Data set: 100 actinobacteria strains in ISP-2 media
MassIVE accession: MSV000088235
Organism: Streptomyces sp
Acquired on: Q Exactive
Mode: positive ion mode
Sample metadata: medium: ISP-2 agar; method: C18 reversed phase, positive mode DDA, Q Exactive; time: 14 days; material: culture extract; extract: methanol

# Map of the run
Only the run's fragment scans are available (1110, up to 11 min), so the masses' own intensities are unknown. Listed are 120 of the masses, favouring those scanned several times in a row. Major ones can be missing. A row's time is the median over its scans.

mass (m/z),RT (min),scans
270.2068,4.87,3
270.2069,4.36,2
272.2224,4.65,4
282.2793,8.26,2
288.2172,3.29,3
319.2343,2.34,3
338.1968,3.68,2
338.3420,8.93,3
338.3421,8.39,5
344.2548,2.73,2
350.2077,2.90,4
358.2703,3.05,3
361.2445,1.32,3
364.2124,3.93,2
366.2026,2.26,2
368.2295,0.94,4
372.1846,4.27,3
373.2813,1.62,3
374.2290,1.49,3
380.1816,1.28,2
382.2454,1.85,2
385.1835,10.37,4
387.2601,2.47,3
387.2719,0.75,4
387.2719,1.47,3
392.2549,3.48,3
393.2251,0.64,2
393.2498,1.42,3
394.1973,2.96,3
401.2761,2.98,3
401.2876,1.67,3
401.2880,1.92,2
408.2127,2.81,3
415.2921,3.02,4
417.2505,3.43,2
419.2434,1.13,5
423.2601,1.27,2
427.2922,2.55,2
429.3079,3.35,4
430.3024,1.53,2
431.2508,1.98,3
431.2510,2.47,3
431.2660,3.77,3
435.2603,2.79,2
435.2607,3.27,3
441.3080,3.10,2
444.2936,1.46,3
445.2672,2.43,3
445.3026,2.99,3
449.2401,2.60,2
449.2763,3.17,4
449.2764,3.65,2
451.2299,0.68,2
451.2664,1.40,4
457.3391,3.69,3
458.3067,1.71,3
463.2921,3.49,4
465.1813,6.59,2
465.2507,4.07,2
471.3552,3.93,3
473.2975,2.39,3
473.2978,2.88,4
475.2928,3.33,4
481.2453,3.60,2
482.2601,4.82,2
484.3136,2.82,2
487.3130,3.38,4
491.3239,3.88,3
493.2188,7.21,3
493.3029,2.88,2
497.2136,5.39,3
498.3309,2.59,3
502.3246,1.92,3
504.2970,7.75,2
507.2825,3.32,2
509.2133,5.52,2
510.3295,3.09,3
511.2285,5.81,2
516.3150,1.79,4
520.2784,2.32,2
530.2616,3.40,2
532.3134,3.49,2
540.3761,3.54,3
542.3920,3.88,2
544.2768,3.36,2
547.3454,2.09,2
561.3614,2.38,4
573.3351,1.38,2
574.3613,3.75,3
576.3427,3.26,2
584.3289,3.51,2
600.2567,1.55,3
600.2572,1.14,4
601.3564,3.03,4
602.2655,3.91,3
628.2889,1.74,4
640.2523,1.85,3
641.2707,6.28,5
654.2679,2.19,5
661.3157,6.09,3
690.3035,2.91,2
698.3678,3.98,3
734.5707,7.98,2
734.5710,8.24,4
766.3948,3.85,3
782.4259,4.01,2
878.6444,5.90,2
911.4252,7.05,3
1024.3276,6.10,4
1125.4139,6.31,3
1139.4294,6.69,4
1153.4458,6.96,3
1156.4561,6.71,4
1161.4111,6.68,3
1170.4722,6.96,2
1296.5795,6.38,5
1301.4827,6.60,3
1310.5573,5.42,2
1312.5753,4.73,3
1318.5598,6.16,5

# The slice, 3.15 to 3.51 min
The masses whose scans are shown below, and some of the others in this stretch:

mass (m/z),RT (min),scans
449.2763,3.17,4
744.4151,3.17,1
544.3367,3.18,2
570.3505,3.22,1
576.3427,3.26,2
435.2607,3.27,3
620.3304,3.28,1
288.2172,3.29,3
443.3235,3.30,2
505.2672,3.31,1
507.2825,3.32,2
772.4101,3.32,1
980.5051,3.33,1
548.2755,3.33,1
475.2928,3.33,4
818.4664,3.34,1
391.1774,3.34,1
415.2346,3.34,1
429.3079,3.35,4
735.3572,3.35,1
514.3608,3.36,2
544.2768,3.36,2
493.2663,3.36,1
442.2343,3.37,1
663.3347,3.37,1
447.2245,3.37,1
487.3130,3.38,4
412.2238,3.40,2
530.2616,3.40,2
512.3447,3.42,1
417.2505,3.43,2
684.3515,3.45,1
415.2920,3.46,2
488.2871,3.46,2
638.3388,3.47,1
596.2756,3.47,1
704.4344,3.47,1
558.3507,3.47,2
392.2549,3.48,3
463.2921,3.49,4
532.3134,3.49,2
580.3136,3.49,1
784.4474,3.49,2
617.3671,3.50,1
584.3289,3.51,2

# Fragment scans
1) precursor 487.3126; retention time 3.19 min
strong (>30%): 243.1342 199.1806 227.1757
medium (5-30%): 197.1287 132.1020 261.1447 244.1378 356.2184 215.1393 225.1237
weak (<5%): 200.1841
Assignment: C23H43N4O7+; most likely C23H42N4O7 as [M+H]+. No structure assigned.
Assigned peaks:
m/z 132.1020 C6H14NO2+
m/z 197.1287 C10H17N2O2+
m/z 199.1806 C11H23N2O+
m/z 215.1393 C10H19N2O3+
m/z 225.1237 C11H17N2O3+
m/z 227.1757 C12H23N2O2+
m/z 243.1342 C11H19N2O4+
m/z 261.1447 C11H21N2O5+
m/z 356.2184 C17H30N3O5+ (loss of C6H13NO2)

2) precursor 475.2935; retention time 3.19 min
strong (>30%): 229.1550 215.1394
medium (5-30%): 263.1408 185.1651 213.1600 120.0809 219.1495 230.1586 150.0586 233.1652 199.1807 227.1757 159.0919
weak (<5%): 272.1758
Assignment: C25H39N4O5+; most likely C25H38N4O5 as [M+H]+. No structure assigned. This scan alone may not settle the call.
Assigned peaks:
m/z 120.0809 C8H10N+
m/z 159.0919 C10H11N2+
m/z 185.1651 C10H21N2O+
m/z 199.1807 C11H23N2O+
m/z 213.1600 C11H21N2O2+
m/z 215.1394 C10H19N2O3+
m/z 219.1495 C13H19N2O+
m/z 227.1757 C12H23N2O2+
m/z 229.1550 C11H21N2O3+
m/z 233.1652 C14H21N2O+
m/z 272.1758 C16H22N3O+

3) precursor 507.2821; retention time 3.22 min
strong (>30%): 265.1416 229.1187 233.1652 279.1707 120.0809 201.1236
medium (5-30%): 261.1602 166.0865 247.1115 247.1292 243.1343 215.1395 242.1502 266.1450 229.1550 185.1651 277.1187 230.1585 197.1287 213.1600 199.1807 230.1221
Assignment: C25H39N4O7+; most likely C25H38N4O7 as [M+H]+. No structure assigned. Class: Polypeptides.
Assigned peaks:
m/z 120.0809 C8H10N+
m/z 166.0865 C9H12NO2+
m/z 185.1651 C10H21N2O+
m/z 197.1287 C10H17N2O2+
m/z 199.1807 C11H23N2O+
m/z 201.1236 C9H17N2O3+
m/z 213.1600 C11H21N2O2+
m/z 215.1395 C10H19N2O3+
m/z 229.1187 C10H17N2O4+
m/z 229.1550 C11H21N2O3+
m/z 233.1652 C14H21N2O+
m/z 242.1502 C11H20N3O3+
m/z 243.1343 C11H19N2O4+
m/z 247.1115 C18H15O+
m/z 247.1292 C10H19N2O5+
m/z 261.1602 C15H21N2O2+
m/z 265.1416 C13H19N3O3+•
m/z 277.1187 C14H17N2O4+
m/z 279.1707 C15H23N2O3+

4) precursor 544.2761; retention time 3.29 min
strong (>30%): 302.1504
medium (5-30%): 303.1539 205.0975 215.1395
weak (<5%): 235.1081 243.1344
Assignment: C27H38N5O7+; most likely C27H37N5O7 as [M+H]+. No structure assigned.
Assigned peaks:
m/z 205.0975 C11H13N2O2+
m/z 215.1395 C10H19N2O3+
m/z 235.1081 C12H15N2O3+
m/z 243.1344 C11H19N2O4+
m/z 302.1504 C16H20N3O3+

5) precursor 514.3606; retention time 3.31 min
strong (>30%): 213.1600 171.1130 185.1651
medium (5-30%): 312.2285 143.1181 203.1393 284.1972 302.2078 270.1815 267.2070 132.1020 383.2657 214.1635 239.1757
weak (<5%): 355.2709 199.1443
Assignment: C25H48N5O6+; most likely C25H47N5O6 as [M+H]+. No structure assigned.
Assigned peaks:
m/z 132.1020 C6H14NO2+
m/z 143.1181 C7H15N2O+
m/z 171.1130 C8H15N2O2+
m/z 185.1651 C10H21N2O+
m/z 199.1443 C10H19N2O2+
m/z 203.1393 C9H19N2O3+
m/z 213.1600 C11H21N2O2+
m/z 239.1757 C13H23N2O2+
m/z 267.2070 C15H27N2O2+
m/z 270.1815 C13H24N3O3+
m/z 284.1972 C14H26N3O3+
m/z 302.2078 C14H28N3O4+
m/z 312.2285 C16H30N3O3+
m/z 355.2709 C18H35N4O3+ (loss of C7H13NO3)
m/z 383.2657 C19H35N4O4+ (loss of C6H13NO2)

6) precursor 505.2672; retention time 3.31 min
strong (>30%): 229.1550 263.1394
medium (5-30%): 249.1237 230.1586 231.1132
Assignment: Ion formula probably C25H37N4O7+. Another ion of the same compound would help confirm this.
Assigned peaks:
m/z 229.1550 C11H21N2O3+
m/z 231.1132 C13H15N2O2+
m/z 249.1237 C13H17N2O3+
m/z 263.1394 C14H19N2O3+

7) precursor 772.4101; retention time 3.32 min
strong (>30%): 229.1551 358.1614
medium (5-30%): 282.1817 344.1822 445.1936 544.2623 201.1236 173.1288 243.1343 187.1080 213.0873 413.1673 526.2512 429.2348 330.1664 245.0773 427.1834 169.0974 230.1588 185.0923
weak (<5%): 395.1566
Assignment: Small ions: 173.1288 C8H17N2O2+, 169.0974 C8H13N2O2+.

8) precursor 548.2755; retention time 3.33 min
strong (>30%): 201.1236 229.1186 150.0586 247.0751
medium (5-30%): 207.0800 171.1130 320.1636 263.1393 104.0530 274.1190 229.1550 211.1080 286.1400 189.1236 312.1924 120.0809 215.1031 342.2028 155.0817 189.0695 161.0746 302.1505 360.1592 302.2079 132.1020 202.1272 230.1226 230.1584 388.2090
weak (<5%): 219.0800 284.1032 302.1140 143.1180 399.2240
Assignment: Ion formula probably C23H42N5O8S+.
Assigned peaks:
m/z 104.0530 C4H10NS+
m/z 120.0809 C8H10N+
m/z 132.1020 C6H14NO2+
m/z 143.1180 C7H15N2O+
m/z 150.0586 C5H12NO2S+
m/z 155.0817 C7H11N2O2+
m/z 161.0746 C6H13N2OS+
m/z 171.1130 C8H15N2O2+
m/z 189.1236 C8H17N2O3+
m/z 201.1236 C9H17N2O3+
m/z 211.1080 C10H15N2O3+
m/z 215.1031 C9H15N2O4+
m/z 229.1186 C10H17N2O4+
m/z 229.1550 C11H21N2O3+
m/z 263.1393 C14H19N2O3+
m/z 286.1400 C12H20N3O5+
m/z 302.1140 C7H20N5O6S+
m/z 302.1505 C8H24N5O5S+
m/z 302.2079 C14H28N3O4+
m/z 312.1924 C15H26N3O4+
m/z 320.1636 C13H26N3O4S+
m/z 342.2028 C16H28N3O5+
m/z 360.1592 C15H26N3O5S+ (loss of C8H16N2O3)
m/z 388.2090 C17H30N3O7+ (loss of C6H12N2OS)
m/z 399.2240 C18H31N4O6+ (loss of C5H11NO2S)

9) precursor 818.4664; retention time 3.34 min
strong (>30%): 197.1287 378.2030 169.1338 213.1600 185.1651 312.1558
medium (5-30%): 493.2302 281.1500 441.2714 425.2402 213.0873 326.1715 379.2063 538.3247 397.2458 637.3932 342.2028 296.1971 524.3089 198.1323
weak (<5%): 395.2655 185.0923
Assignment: Ion formula probably C40H64N7O11+.
Assigned peaks:
m/z 169.1338 C9H17N2O+
m/z 185.0923 C8H13N2O3+
m/z 185.1651 C10H21N2O+
m/z 197.1287 C10H17N2O2+
m/z 213.0873 C9H13N2O4+
m/z 213.1600 C11H21N2O2+
m/z 281.1500 C14H21N2O4+
m/z 296.1971 C15H26N3O3+
m/z 312.1558 C14H22N3O5+
m/z 326.1715 C15H24N3O5+
m/z 342.2028 C16H28N3O5+
m/z 397.2458 C19H33N4O5+
m/z 425.2402 C20H33N4O6+
m/z 493.2302 C23H33N4O8+
m/z 538.3247 C26H44N5O7+

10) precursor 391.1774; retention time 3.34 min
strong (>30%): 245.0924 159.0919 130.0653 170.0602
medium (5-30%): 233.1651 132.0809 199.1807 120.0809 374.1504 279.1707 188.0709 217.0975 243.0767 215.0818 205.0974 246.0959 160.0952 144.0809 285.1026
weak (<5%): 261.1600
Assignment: Neutral formula C22H22N4O3 ([M+H]+); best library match H-trp-trp-oh, SMILES NC(Cc1c[nH]c2ccccc12)C(=O)NC(Cc1c[nH]c2ccccc12)C(=O)O. Class: Carboxylic acids and derivatives.
Assigned peaks:
m/z 120.0809 C8H10N+
m/z 130.0653 C9H8N+ indolylmethyl (quinolinium)
m/z 132.0809 C9H10N+ (*Cc1c[nH]c2ccccc12)
m/z 144.0809 C10H10N+
m/z 159.0919 C10H11N2+ tryptophan immonium
m/z 170.0602 C11H8NO+
m/z 188.0709 C11H10NO2+ (*C(Cc1c[nH]c2ccccc12)C(=O)O)
m/z 205.0974 C11H13N2O2+ (*NC(Cc1c[nH]c2ccccc12)C(=O)O)
m/z 215.0818 C12H11N2O2+ (loss of C10H12N2O)
m/z 217.0975 C12H13N2O2+ (loss of C10H10N2O)
m/z 243.0767 C13H11N2O3+ (loss of C9H12N2)
m/z 245.0924 C13H13N2O3+ (loss of C9H10N2)
m/z 285.1026 C19H13N2O+ (loss of C3H10N2O2)
m/z 374.1504 C22H20N3O3+ (loss of NH3)

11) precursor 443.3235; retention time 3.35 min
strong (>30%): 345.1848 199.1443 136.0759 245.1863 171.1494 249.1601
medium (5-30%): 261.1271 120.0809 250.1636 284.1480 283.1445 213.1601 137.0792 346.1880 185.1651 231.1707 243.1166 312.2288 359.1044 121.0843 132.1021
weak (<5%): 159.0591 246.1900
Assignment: C22H43N4O5+; most likely C22H42N4O5 as [M+H]+. No structure assigned.
Assigned peaks:
m/z 120.0809 C8H10N+
m/z 132.1021 C6H14NO2+
m/z 136.0759 C8H10NO+
m/z 171.1494 C9H19N2O+
m/z 185.1651 C10H21N2O+
m/z 199.1443 C10H19N2O2+
m/z 213.1601 C11H21N2O2+
m/z 231.1707 C11H23N2O3+
m/z 243.1166 C19H15+
m/z 245.1863 C12H25N2O3+ (loss of C10H18N2O2)
m/z 284.1480 C12H20N4O4+•
m/z 312.2288 C16H30N3O3+ (loss of C6H13NO2)

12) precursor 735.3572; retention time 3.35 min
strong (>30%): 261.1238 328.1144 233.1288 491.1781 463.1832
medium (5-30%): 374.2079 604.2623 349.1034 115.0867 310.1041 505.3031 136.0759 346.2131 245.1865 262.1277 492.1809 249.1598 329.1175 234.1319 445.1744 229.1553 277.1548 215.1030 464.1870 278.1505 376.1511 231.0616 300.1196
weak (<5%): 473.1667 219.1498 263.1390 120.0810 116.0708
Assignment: C34H51N6O12+; most likely C34H50N6O12 as [M+H]+. No structure assigned. Class: Polypeptides.
Assigned peaks:
m/z 115.0867 C5H11N2O+
m/z 116.0708 C5H10NO2+
m/z 120.0810 C8H10N+
m/z 136.0759 C8H10NO+
m/z 215.1030 C9H15N2O4+
m/z 219.1498 C13H19N2O+
m/z 229.1553 C11H21N2O3+
m/z 231.0616 C8H11N2O6+
m/z 233.1288 C13H17N2O2+
m/z 245.1865 C12H25N2O3+
m/z 249.1598 C14H21N2O2+
m/z 261.1238 C14H17N2O3+
m/z 263.1390 C14H19N2O3+
m/z 277.1548 C15H21N2O3+
m/z 278.1505 C14H20N3O3+
m/z 300.1196 C12H18N3O6+
m/z 310.1041 C13H16N3O6+
m/z 328.1144 C13H18N3O7+
m/z 346.2131 C19H28N3O3+
m/z 349.1034 C16H17N2O7+
m/z 374.2079 C20H28N3O4+
m/z 376.1511 C18H22N3O6+
m/z 463.1832 C21H27N4O8+
m/z 491.1781 C22H27N4O9+
m/z 604.2623 C28H38N5O10+ (loss of C6H13NO2)

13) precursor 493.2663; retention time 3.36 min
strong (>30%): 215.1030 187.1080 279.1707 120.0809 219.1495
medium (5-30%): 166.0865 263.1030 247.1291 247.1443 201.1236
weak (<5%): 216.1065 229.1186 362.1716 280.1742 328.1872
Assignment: C24H37N4O7+; most likely C24H36N4O7 as [M+H]+. No structure assigned. Class: Polypeptides.
Assigned peaks:
m/z 120.0809 C8H10N+
m/z 166.0865 C9H12NO2+
m/z 187.1080 C8H15N2O3+
m/z 201.1236 C9H17N2O3+
m/z 215.1030 C9H15N2O4+
m/z 219.1495 C13H19N2O+
m/z 229.1186 C10H17N2O4+
m/z 247.1291 C10H19N2O5+
m/z 247.1443 C14H19N2O2+
m/z 263.1030 C13H15N2O4+
m/z 279.1707 C15H23N2O3+
m/z 328.1872 C15H26N3O5+ (loss of C9H11NO2)
m/z 362.1716 C18H24N3O5+ (loss of C6H13NO2)
Structure candidates for C24H36N4O7 [M+H]+, most likely first:
CC(C)CC(NC(=O)C(Cc1ccccc1)NC(=O)C(NC(=O)C(N)CC(=O)O)C(C)C)C(=O)O (in silico): 0.07
CCC(C)C(NC(=O)C(Cc1ccccc1)NC(=O)C(NC(=O)C(N)CC(=O)O)C(C)C)C(=O)O (in silico): 0.03
none of these: 0.90

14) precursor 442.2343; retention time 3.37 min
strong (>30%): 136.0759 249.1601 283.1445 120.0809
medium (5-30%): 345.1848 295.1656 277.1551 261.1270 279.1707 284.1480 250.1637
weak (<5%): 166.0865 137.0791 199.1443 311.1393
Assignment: C24H32N3O5+; most likely C24H31N3O5 as [M+H]+. No structure assigned. Class: Carboxylic acids and derivatives.
Assigned peaks:
m/z 120.0809 C8H10N+
m/z 136.0759 C8H10NO+
m/z 166.0865 C9H12NO2+
m/z 199.1443 C10H19N2O2+
m/z 249.1601 C14H21N2O2+ (loss of C10H11NO3)
m/z 261.1270 C19H17O+ (loss of C5H15N3O4)
m/z 277.1551 C15H21N2O3+ (loss of C9H11NO2)
m/z 279.1707 C15H23N2O3+ (loss of C9H9NO2)
m/z 283.1445 C17H19N2O2+ (loss of C7H13NO3)
m/z 295.1656 C15H23N2O4+ (loss of C9H9NO)
m/z 311.1393 C18H19N2O3+ (loss of C6H13NO2)
m/z 345.1848 C22H23N3O+•
Structure candidates for C24H31N3O5 [M+H]+, most likely first:
Tyr-Phe-Leu, CC(C)CC(NC(=O)C(Cc1ccccc1)NC(=O)C(N)Cc1ccc(O)cc1)C(=O)O: 0.09
Phe-Tyr-Leu, CC(C)CC(NC(=O)C(Cc1ccc(O)cc1)NC(=O)C(N)Cc1ccccc1)C(=O)O: 0.08
Phe-Tyr-Ile, CCC(C)C(NC(=O)C(Cc1ccc(O)cc1)NC(=O)C(N)Cc1ccccc1)C(=O)O: 0.06
Tyr-Phe-Ile, CCC(C)C(NC(=O)C(Cc1ccccc1)NC(=O)C(N)Cc1ccc(O)cc1)C(=O)O: 0.04
none of these: 0.73

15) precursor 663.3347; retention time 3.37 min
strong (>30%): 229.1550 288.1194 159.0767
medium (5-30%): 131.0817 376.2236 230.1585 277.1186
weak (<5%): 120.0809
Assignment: Small ions: 159.0767 C6H11N2O3+, 131.0817 C5H11N2O2+.

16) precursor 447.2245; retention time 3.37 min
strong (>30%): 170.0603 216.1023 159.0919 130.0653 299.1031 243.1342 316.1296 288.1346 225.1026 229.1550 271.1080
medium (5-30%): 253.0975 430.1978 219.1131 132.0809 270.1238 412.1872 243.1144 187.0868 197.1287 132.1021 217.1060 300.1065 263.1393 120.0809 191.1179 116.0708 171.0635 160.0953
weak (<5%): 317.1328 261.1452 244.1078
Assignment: C22H31N4O6+; most likely C22H30N4O6 as [M+H]+. No structure assigned.
Assigned peaks:
m/z 116.0708 C5H10NO2+
m/z 120.0809 C8H10N+
m/z 130.0653 C9H8N+
m/z 132.0809 C9H10N+
m/z 132.1021 C6H14NO2+
m/z 159.0919 C10H11N2+
m/z 170.0603 C11H8NO+
m/z 187.0868 C11H11N2O+
m/z 191.1179 C11H15N2O+
m/z 197.1287 C10H17N2O2+
m/z 216.1023 C13H14NO2+
m/z 219.1131 C12H15N2O2+
m/z 225.1026 C14H13N2O+
m/z 229.1550 C11H21N2O3+
m/z 243.1342 C11H19N2O4+
m/z 244.1078 C13H14N3O2+
m/z 253.0975 C15H13N2O2+ (loss of C7H18N2O4)
m/z 261.1452 C11H21N2O5+ (loss of C11H10N2O)
m/z 263.1393 C14H19N2O3+ (loss of C8H12N2O3)
m/z 270.1238 C15H16N3O2+ (loss of C7H15NO4)
m/z 271.1080 C15H15N2O3+ (loss of C7H16N2O3)
m/z 288.1346 C15H18N3O3+ (loss of C7H13NO3)
m/z 299.1031 C16H15N2O4+ (loss of C6H16N2O2)
m/z 316.1296 C16H18N3O4+ (loss of C6H13NO2)
m/z 412.1872 C22H26N3O5+ (loss of H2O + NH3)
m/z 430.1978 C22H28N3O6+ (loss of NH3)
Structure candidates for C22H30N4O6 [M+H]+, most likely first:
CC(C)CC(NC(=O)C(CCC(=O)O)NC(=O)C(N)Cc1c[nH]c2ccccc12)C(=O)O: 0.13
CCC(C)C(NC(=O)C(CCC(=O)O)NC(=O)C(N)Cc1c[nH]c2ccccc12)C(=O)O: 0.07
none of these: 0.80

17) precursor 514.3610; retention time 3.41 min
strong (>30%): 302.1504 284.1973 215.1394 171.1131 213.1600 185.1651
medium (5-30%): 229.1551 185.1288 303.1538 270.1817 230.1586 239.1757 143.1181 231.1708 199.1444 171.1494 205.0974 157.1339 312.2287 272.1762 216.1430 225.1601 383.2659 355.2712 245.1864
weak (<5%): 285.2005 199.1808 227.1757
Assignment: C25H48N5O6+; most likely C25H47N5O6 as [M+H]+. No structure assigned. This scan alone may not settle the call.
Assigned peaks:
m/z 143.1181 C7H15N2O+
m/z 157.1339 C8H17N2O+
m/z 171.1131 C8H15N2O2+
m/z 171.1494 C9H19N2O+
m/z 185.1288 C9H17N2O2+
m/z 185.1651 C10H21N2O+
m/z 199.1444 C10H19N2O2+
m/z 199.1808 C11H23N2O+
m/z 205.0974 C11H13N2O2+
m/z 213.1600 C11H21N2O2+
m/z 215.1394 C10H19N2O3+
m/z 225.1601 C12H21N2O2+
m/z 227.1757 C12H23N2O2+
m/z 229.1551 C11H21N2O3+
m/z 231.1708 C11H23N2O3+
m/z 239.1757 C13H23N2O2+
m/z 245.1864 C12H25N2O3+
m/z 270.1817 C13H24N3O3+
m/z 272.1762 C16H22N3O+
m/z 284.1973 C14H26N3O3+
m/z 312.2287 C16H30N3O3+
m/z 355.2712 C18H35N4O3+ (loss of C7H13NO3)
m/z 383.2659 C19H35N4O4+ (loss of C6H13NO2)

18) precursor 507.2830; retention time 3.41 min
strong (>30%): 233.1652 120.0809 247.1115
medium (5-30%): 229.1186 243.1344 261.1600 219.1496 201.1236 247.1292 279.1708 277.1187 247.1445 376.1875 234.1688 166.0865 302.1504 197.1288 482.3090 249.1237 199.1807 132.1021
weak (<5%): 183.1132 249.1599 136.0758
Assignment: C25H39N4O7+; most likely C25H38N4O7 as [M+H]+. No structure assigned. This scan alone may not settle the call.
Assigned peaks:
m/z 120.0809 C8H10N+
m/z 132.1021 C6H14NO2+
m/z 136.0758 C8H10NO+
m/z 166.0865 C9H12NO2+
m/z 183.1132 C9H15N2O2+
m/z 197.1288 C10H17N2O2+
m/z 199.1807 C11H23N2O+
m/z 201.1236 C9H17N2O3+
m/z 219.1496 C13H19N2O+
m/z 229.1186 C10H17N2O4+
m/z 233.1652 C14H21N2O+
m/z 243.1344 C11H19N2O4+
m/z 247.1115 C18H15O+
m/z 247.1292 C10H19N2O5+
m/z 247.1445 C14H19N2O2+
m/z 249.1237 C13H17N2O3+
m/z 249.1599 C14H21N2O2+
m/z 261.1600 C15H21N2O2+
m/z 277.1187 C14H17N2O4+
m/z 279.1708 C15H23N2O3+
m/z 302.1504 C16H20N3O3+
m/z 376.1875 C19H26N3O5+ (loss of C6H13NO2)

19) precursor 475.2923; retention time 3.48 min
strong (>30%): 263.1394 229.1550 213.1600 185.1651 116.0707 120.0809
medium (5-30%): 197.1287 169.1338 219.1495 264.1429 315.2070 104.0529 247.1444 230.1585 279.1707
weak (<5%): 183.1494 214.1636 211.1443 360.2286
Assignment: C25H39N4O5+; most likely C25H38N4O5 as [M+H]+. No structure assigned.
Assigned peaks:
m/z 116.0707 C5H10NO2+
m/z 120.0809 C8H10N+
m/z 169.1338 C9H17N2O+
m/z 183.1494 C10H19N2O+
m/z 185.1651 C10H21N2O+
m/z 197.1287 C10H17N2O2+
m/z 211.1443 C11H19N2O2+
m/z 213.1600 C11H21N2O2+
m/z 219.1495 C13H19N2O+
m/z 229.1550 C11H21N2O3+
m/z 247.1444 C14H19N2O2+
m/z 263.1394 C14H19N2O3+
m/z 279.1707 C15H23N2O3+ (loss of C10H16N2O2)
m/z 315.2070 C19H27N2O2+ (loss of C6H12N2O3)
m/z 360.2286 C20H30N3O3+ (loss of C5H9NO2)
Structure candidates for C25H38N4O5 [M+H]+, most likely first:
CC(C)CC(N)C(=O)NC(C(=O)NC(Cc1ccccc1)C(=O)N1CCCC1C(=O)O)C(C)C (in silico): 0.06
CCC(C)C(N)C(=O)NC(C(=O)NC(Cc1ccccc1)C(=O)N1CCCC1C(=O)O)C(C)C (in silico): 0.04
none of these: 0.90

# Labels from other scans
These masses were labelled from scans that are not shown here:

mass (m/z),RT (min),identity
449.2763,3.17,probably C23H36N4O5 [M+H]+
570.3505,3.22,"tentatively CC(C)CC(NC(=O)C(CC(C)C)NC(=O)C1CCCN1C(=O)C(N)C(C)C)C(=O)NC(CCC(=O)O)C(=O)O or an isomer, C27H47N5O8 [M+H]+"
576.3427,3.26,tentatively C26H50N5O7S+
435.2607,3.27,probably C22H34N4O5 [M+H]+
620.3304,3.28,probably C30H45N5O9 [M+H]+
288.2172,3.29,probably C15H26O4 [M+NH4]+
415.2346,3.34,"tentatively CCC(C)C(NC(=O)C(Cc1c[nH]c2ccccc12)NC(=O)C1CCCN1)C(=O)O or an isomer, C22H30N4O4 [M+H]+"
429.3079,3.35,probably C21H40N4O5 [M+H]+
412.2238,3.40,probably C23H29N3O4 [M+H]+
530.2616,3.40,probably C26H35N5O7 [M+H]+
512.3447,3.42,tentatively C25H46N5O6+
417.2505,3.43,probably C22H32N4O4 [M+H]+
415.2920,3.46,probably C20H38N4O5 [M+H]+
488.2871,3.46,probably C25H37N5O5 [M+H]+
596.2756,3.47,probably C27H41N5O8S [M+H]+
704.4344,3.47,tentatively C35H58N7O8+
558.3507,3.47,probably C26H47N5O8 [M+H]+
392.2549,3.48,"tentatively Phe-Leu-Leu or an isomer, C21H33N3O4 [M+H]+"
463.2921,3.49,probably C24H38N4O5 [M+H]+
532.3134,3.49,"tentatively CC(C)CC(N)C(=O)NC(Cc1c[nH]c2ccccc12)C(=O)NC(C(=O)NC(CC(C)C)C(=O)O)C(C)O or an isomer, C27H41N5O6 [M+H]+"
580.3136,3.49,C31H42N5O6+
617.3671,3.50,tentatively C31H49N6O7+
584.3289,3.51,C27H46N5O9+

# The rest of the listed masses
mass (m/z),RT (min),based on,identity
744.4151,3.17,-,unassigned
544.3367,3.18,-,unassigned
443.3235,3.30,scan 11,probably C22H42N4O5 [M+H]+
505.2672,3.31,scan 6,tentatively C25H37N4O7+
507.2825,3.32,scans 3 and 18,probably C25H38N4O7 [M+H]+
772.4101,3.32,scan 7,unassigned
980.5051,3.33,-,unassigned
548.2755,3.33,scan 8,tentatively C23H42N5O8S+
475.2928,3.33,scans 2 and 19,probably C25H38N4O5 [M+H]+
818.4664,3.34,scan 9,tentatively C40H64N7O11+
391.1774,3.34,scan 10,"putatively H-trp-trp-oh, C22H22N4O3 [M+H]+"
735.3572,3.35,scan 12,probably C34H50N6O12 [M+H]+
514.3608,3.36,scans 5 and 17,probably C25H47N5O6 [M+H]+
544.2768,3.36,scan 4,probably C27H37N5O7 [M+H]+
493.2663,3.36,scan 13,probably C24H36N4O7 [M+H]+
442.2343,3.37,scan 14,probably C24H31N3O5 [M+H]+
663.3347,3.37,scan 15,unassigned
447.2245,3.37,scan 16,probably C22H30N4O6 [M+H]+
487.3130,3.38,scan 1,probably C23H42N4O7 [M+H]+
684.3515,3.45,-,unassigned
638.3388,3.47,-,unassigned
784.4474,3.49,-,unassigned